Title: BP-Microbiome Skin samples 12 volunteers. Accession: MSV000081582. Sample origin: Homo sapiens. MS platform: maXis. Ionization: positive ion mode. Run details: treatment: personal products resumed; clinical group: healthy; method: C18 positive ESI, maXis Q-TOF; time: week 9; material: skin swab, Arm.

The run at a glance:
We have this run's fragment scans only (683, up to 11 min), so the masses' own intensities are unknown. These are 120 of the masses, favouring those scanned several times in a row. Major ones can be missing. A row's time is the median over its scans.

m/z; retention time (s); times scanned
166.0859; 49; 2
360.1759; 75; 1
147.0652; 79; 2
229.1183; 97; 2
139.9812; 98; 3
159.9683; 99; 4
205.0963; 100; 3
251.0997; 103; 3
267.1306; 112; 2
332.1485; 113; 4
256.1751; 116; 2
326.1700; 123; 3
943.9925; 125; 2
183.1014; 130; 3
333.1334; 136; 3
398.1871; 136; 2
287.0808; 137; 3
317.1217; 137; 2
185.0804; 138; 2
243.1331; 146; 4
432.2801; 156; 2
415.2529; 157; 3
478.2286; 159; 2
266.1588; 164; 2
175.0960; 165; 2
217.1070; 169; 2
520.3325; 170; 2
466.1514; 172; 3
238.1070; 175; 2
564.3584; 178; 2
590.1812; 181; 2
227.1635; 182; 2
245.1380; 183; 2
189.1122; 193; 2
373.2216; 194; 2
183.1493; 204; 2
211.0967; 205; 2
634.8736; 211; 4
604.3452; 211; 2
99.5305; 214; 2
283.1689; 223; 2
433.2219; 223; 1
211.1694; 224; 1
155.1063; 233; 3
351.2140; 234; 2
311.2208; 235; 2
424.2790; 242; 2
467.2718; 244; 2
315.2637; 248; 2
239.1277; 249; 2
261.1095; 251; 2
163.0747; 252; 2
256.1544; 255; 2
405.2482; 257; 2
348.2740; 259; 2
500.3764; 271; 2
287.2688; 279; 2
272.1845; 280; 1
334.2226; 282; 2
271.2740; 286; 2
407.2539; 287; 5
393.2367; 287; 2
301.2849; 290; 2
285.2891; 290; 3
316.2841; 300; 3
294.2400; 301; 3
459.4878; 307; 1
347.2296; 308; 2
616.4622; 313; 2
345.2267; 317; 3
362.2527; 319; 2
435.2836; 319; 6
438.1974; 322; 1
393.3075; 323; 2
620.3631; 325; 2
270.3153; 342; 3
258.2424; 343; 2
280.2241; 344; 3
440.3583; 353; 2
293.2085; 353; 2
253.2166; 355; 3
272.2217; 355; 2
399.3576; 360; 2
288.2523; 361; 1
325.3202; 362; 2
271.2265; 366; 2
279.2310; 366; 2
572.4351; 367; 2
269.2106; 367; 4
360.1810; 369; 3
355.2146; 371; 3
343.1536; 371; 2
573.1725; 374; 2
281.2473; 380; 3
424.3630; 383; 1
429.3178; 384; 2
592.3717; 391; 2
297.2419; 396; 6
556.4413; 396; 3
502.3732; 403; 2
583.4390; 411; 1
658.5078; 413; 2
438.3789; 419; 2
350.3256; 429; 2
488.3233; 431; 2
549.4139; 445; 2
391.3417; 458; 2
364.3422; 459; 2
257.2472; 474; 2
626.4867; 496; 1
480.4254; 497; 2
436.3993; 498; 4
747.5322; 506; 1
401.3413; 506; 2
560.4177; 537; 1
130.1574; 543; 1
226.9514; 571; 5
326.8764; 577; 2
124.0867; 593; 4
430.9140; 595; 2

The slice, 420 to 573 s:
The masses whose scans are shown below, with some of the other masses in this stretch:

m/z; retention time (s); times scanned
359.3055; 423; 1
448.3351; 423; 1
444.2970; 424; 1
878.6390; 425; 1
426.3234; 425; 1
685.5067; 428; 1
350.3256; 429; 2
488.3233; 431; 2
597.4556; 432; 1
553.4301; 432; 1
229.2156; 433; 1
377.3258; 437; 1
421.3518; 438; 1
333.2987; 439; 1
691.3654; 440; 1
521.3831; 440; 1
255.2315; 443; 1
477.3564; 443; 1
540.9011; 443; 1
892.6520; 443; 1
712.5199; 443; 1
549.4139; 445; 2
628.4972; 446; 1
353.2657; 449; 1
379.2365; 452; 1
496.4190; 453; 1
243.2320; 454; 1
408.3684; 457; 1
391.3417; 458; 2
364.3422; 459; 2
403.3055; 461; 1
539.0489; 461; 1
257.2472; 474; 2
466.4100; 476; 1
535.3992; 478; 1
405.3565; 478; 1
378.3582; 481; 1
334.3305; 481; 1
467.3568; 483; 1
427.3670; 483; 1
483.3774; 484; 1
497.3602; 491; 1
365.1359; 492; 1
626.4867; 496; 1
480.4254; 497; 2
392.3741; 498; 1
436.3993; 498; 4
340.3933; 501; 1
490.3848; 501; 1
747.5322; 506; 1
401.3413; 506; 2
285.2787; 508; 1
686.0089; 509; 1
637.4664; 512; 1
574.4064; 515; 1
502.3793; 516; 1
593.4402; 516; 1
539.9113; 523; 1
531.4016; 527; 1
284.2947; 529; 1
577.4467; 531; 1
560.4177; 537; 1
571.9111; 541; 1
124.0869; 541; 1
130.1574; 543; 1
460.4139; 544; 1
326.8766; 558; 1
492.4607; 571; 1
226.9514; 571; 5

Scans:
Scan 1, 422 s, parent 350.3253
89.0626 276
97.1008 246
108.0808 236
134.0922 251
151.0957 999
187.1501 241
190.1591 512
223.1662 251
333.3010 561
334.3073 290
Best ion formula, uncertain: C19H44NO4+.

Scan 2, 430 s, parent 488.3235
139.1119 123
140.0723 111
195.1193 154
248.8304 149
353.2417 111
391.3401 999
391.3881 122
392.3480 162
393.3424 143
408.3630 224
[M+NH4]+ of C22H46O8S; a weak lead is CCCCCCCCCCCCCCOCCOCCOCCOCCOS(=O)(=O)O or something close to it. Class: Organic sulfuric acids and derivatives. This scan alone may not settle the call.

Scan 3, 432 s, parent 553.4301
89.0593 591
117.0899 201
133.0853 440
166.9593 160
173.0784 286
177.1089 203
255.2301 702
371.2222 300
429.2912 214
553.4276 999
The ion is C29H61O9+. This scan alone may not settle the call. Some main peaks are unassigned, so the spectrum may be mixed.

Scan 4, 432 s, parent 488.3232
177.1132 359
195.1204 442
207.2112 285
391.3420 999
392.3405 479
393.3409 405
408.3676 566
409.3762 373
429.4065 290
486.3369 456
Losses from the precursor: SO3 to 408.3676. Best ion formula, uncertain: C22H50NO8S+. This scan alone may not settle the call.

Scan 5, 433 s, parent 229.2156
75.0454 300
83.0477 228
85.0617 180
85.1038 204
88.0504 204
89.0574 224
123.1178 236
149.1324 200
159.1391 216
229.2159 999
C14H29O2+; most likely C14H28O2 as [M+H]+. No structure assigned.
Possible structures for C14H28O2 [M+H]+ (probability):
- Decyl butyrate, CCCCCCCCCCOC(=O)CCC: 21%
- Isoamyl nonanoate, CCCCCCCCC(=O)OCCC(C)C: 4%
- Myristic acid, CCCCCCCCCCCCCC(=O)O: 3%
- something else: 72%

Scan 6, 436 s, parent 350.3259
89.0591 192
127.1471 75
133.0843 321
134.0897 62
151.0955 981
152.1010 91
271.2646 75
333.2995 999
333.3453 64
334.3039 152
Losses from the precursor: NH3 to 333.2995. [M+NH4]+ of C19H40O4; a weak lead is 2-[2-(2-tridecoxyethoxy)ethoxy]ethanol, CCCCCCCCCCCCCOCCOCCOCCO or something close to it. This scan alone may not settle the call.

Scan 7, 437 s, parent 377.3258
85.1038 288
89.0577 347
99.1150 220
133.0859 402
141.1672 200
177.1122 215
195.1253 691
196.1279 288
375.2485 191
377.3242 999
Best ion formula, uncertain: C21H45O5+. Some main peaks are unassigned, so the spectrum may be mixed.

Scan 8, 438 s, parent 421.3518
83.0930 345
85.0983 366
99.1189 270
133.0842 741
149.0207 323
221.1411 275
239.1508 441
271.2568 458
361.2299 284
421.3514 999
Best ion formula, uncertain: C23H49O6+. This scan alone may not settle the call. Some main peaks are unassigned, so the spectrum may be mixed.

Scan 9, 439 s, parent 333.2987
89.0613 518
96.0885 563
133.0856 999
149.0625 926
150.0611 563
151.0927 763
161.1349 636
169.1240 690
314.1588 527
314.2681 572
Best ion formula, uncertain: C19H41O4+. This scan alone may not settle the call. Some main peaks are unassigned, so the spectrum may be mixed.

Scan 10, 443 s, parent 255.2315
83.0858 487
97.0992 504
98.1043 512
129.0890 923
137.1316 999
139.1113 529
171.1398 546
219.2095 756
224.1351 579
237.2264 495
Losses from the precursor: 2 H2O to 219.2095. The ion is C16H31O2+. Some main peaks are unassigned, so the spectrum may be mixed.

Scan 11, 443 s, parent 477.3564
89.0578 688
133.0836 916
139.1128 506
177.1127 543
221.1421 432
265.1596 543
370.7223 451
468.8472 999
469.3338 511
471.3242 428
Best ion formula, uncertain: C29H49O5+. This scan alone may not settle the call. Some main peaks are unassigned, so the spectrum may be mixed.

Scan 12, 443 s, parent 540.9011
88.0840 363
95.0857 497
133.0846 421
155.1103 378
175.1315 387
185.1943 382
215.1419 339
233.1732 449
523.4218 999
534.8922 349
Low-mass fragments fit 95.0857 C7H11+. Formula: undetermined. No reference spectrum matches.

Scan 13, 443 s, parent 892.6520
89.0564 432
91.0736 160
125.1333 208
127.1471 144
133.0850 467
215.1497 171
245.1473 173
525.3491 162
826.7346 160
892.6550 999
Low-mass fragments fit 127.1471 C9H19+, 125.1333 C9H17+. Formula: undetermined. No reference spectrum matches.

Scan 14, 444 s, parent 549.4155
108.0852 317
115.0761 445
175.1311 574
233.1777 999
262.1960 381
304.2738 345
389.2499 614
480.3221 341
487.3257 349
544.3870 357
Low-mass fragments fit 115.0761 C6H11O2+. Formula: undetermined. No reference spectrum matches.

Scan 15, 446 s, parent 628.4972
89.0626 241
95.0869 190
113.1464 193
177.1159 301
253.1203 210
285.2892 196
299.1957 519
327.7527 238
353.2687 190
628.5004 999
Best ion formula, uncertain: C32H70NO10+. This scan alone may not settle the call.

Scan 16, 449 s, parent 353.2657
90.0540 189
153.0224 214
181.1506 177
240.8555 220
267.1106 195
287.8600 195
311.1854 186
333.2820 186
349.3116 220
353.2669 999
Best ion formula, uncertain: C19H38NaO4+. This ion alone may not settle the call. Some main peaks are unassigned, so the spectrum may be mixed.

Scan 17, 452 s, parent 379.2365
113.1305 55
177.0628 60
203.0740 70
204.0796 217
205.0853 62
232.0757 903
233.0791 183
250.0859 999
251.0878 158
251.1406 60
Assigned product ions: 251.1406 C18H19O+, 250.0859 C16H12NO2+, 204.0796 C15H10N+. Tentatively Octocrylene, CCCCC(CC)COC(=O)C(C#N)=C(c1ccccc1)c1ccccc1 (C24H27NO2, [M+NH4]+). Some main peaks are unassigned, so the spectrum may be mixed.

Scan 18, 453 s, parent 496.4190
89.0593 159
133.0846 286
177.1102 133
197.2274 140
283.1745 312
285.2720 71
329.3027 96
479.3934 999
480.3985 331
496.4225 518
Losses from the precursor: NH3 to 479.3934. Best ion formula, uncertain: C26H58NO7+.
Possible structures for C26H54O7 [M+NH4]+ (probability):
- 3,6,9,12,15,18-Hexaoxadotriacontan-1-ol, CCCCCCCCCCCCCCOCCOCCOCCOCCOCCOCCO: 44%
- something else: 56%

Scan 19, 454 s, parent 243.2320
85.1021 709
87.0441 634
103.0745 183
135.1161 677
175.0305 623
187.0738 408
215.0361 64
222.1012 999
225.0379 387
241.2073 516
Low-mass fragments fit 87.0441 C4H7O2+, 85.1021 C6H13+. Formula: undetermined. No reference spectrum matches.

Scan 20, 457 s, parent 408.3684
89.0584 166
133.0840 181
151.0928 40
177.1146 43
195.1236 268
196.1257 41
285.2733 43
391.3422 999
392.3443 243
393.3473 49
Losses from the precursor: NH3 to 391.3422. C22H50NO5+; most likely C22H46O5 as [M+NH4]+. No structure assigned. This scan alone may not settle the call.
Possible structures for C22H46O5 [M+NH4]+ (probability):
- 2-[2-[2-(2-tetradecoxyethoxy)ethoxy]ethoxy]ethanol, CCCCCCCCCCCCCCOCCOCCOCCOCCO: 24%
- something else: 76%

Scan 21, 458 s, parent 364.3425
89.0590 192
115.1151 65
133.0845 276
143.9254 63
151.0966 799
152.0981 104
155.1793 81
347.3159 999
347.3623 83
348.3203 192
Losses from the precursor: NH3 to 347.3159. C20H46NO4+; most likely C20H42O4 as [M+NH4]+. No structure assigned. This scan alone may not settle the call.
Possible structures for C20H42O4 [M+NH4]+ (probability):
- 2-[2-(2-tetradecoxyethoxy)ethoxy]ethanol, CCCCCCCCCCCCCCOCCOCCOCCO: 24%
- 2-[2-(2-tetradecan-2-yloxyethoxy)ethoxy]ethanol, CCCCCCCCCCCCC(C)OCCOCCOCCO: 7%
- something else: 69%

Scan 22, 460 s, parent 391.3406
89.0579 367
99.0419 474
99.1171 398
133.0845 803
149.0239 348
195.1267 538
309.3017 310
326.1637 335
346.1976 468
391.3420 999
Comes out with scan 20, and the two masses fit one molecule, C22H46O5, as [M+NH4]+ there and [M+H]+ here. So this ion is probably C22H47O5+.

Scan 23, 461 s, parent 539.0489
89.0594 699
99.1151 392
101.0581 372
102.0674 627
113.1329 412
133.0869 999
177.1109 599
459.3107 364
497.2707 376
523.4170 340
Low-mass fragments fit 113.1329 C8H17+, 89.0594 C4H9O2+. Often a marker: 89.0594 (polyethylene glycol unit); isomers are possible. Formula: undetermined. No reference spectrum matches.

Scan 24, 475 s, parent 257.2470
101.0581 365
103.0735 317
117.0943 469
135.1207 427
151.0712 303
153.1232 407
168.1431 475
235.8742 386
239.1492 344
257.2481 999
The ion is C16H33O2+. This scan alone may not settle the call. Some main peaks are unassigned, so the spectrum may be mixed.

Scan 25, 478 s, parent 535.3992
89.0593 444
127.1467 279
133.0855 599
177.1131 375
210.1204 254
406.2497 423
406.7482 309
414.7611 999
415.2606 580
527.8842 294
Low-mass fragments fit 127.1467 C9H19+, 89.0593 C4H9O2+. Often a marker: 89.0593 (polyethylene glycol unit); isomers are possible. Formula: undetermined. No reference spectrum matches.

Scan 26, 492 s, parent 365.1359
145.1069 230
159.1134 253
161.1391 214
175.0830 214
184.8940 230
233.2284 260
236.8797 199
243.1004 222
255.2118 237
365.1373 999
Low-mass fragments fit 161.1391 C6H17N4O+, 145.1069 C5H13N4O+. Formula: undetermined. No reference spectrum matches.

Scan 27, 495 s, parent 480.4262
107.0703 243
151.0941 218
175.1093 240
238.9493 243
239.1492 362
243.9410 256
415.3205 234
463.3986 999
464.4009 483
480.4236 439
Losses from the precursor: NH3 to 463.3986. The ion is C26H58NO6+. This scan alone may not settle the call. Some main peaks are unassigned, so the spectrum may be mixed.

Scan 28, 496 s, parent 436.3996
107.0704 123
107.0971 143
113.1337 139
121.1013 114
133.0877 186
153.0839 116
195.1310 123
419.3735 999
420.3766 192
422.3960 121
Losses from the precursor: NH3 to 419.3735. Best ion formula, uncertain: C24H54NO5+.

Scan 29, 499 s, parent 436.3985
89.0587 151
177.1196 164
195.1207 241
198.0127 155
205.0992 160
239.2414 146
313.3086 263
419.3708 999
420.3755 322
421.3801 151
Losses from the precursor: NH3 to 419.3708. Best ion formula, uncertain: C24H54NO5+. This scan alone may not settle the call. Some main peaks are unassigned, so the spectrum may be mixed.

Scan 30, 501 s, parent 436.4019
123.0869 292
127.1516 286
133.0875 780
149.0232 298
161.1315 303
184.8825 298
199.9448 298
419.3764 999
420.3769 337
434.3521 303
Losses from the precursor: NH3 to 419.3764. Best ion formula, uncertain: C24H54NO5+. This scan alone may not settle the call. Some main peaks are unassigned, so the spectrum may be mixed.

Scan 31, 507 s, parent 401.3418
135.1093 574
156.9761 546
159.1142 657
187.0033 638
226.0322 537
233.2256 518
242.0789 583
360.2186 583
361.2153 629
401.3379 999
Best ion formula, uncertain: C27H45O2+. This scan alone may not settle the call. Some main peaks are unassigned, so the spectrum may be mixed.

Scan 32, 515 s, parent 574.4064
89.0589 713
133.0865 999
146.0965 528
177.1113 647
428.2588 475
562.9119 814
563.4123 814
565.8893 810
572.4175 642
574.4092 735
Low-mass fragments fit 146.0965 C10H12N+, 89.0589 C4H9O2+. Often a marker: 89.0589 (polyethylene glycol unit); isomers are possible. Formula: undetermined. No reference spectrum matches.

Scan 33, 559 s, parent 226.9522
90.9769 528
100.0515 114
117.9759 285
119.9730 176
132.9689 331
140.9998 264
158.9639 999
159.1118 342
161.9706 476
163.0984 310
Reads as salt cluster ion. This scan alone may not settle the call.

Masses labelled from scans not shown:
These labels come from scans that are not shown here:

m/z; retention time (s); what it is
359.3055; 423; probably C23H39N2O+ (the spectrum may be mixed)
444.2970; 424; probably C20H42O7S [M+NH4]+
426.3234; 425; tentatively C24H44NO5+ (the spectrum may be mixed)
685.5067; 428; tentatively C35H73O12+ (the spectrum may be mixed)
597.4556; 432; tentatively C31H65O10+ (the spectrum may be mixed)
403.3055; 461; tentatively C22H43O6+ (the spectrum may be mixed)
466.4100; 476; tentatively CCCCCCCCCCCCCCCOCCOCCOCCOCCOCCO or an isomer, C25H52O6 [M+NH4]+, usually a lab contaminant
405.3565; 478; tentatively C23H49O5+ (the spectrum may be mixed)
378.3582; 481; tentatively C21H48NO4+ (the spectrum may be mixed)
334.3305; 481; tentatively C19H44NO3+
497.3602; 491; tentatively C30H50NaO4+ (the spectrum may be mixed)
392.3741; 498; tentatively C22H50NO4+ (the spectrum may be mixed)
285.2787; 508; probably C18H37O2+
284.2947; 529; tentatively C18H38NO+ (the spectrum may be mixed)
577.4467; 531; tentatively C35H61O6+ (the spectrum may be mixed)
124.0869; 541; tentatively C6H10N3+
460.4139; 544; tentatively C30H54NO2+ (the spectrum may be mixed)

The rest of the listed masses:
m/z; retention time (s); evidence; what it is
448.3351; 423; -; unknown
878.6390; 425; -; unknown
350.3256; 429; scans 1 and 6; tentatively 2-[2-(2-tridecoxyethoxy)ethoxy]ethanol or an isomer, C19H40O4 [M+NH4]+, usually a lab contaminant
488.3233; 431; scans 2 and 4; tentatively CCCCCCCCCCCCCCOCCOCCOCCOCCOS(=O)(=O)O or an isomer, C22H46O8S [M+NH4]+, usually a lab contaminant
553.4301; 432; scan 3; probably C29H61O9+ (the spectrum may be mixed)
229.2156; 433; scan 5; probably C14H28O2 [M+H]+
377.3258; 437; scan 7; tentatively C21H45O5+ (the spectrum may be mixed)
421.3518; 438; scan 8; tentatively C23H49O6+ (the spectrum may be mixed)
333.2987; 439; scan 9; tentatively C19H41O4+ (the spectrum may be mixed)
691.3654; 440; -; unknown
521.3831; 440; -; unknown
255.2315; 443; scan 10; probably C16H31O2+ (the spectrum may be mixed)
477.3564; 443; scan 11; tentatively C29H49O5+ (the spectrum may be mixed)
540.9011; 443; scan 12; unknown
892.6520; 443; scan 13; unknown
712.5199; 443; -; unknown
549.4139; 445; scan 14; unknown
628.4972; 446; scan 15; tentatively C32H70NO10+
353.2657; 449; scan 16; tentatively C19H38NaO4+ (the spectrum may be mixed)
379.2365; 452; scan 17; tentatively Octocrylene, C24H27NO2 [M+NH4]+ (the spectrum may be mixed), usually a lab contaminant
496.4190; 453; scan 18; tentatively C26H58NO7+
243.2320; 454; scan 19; unknown
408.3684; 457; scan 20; probably C22H46O5 [M+NH4]+
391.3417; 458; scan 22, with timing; probably [M+H]+ of the molecule that gives 408.3684 (C22H46O5)
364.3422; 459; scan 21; probably C20H42O4 [M+NH4]+
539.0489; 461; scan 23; unknown
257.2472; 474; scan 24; probably C16H33O2+ (the spectrum may be mixed)
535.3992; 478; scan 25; unknown
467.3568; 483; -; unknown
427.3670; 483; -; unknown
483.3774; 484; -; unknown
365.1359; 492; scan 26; unknown
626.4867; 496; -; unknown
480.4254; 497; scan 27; probably C26H58NO6+ (the spectrum may be mixed)
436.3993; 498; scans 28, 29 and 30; tentatively C24H54NO5+
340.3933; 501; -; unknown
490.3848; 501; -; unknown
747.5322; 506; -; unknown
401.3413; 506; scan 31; tentatively C27H45O2+ (the spectrum may be mixed)
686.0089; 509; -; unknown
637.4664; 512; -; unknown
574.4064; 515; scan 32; unknown
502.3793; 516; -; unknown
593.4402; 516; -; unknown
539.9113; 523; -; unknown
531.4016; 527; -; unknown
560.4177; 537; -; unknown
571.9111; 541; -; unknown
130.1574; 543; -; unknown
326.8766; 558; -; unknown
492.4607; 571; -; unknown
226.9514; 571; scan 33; probably a salt cluster ion

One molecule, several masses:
- At 457 s, 2 masses probably come from one molecule, C22H46O5: 408.3684 [M+NH4]+ and 391.3417 [M+H]+.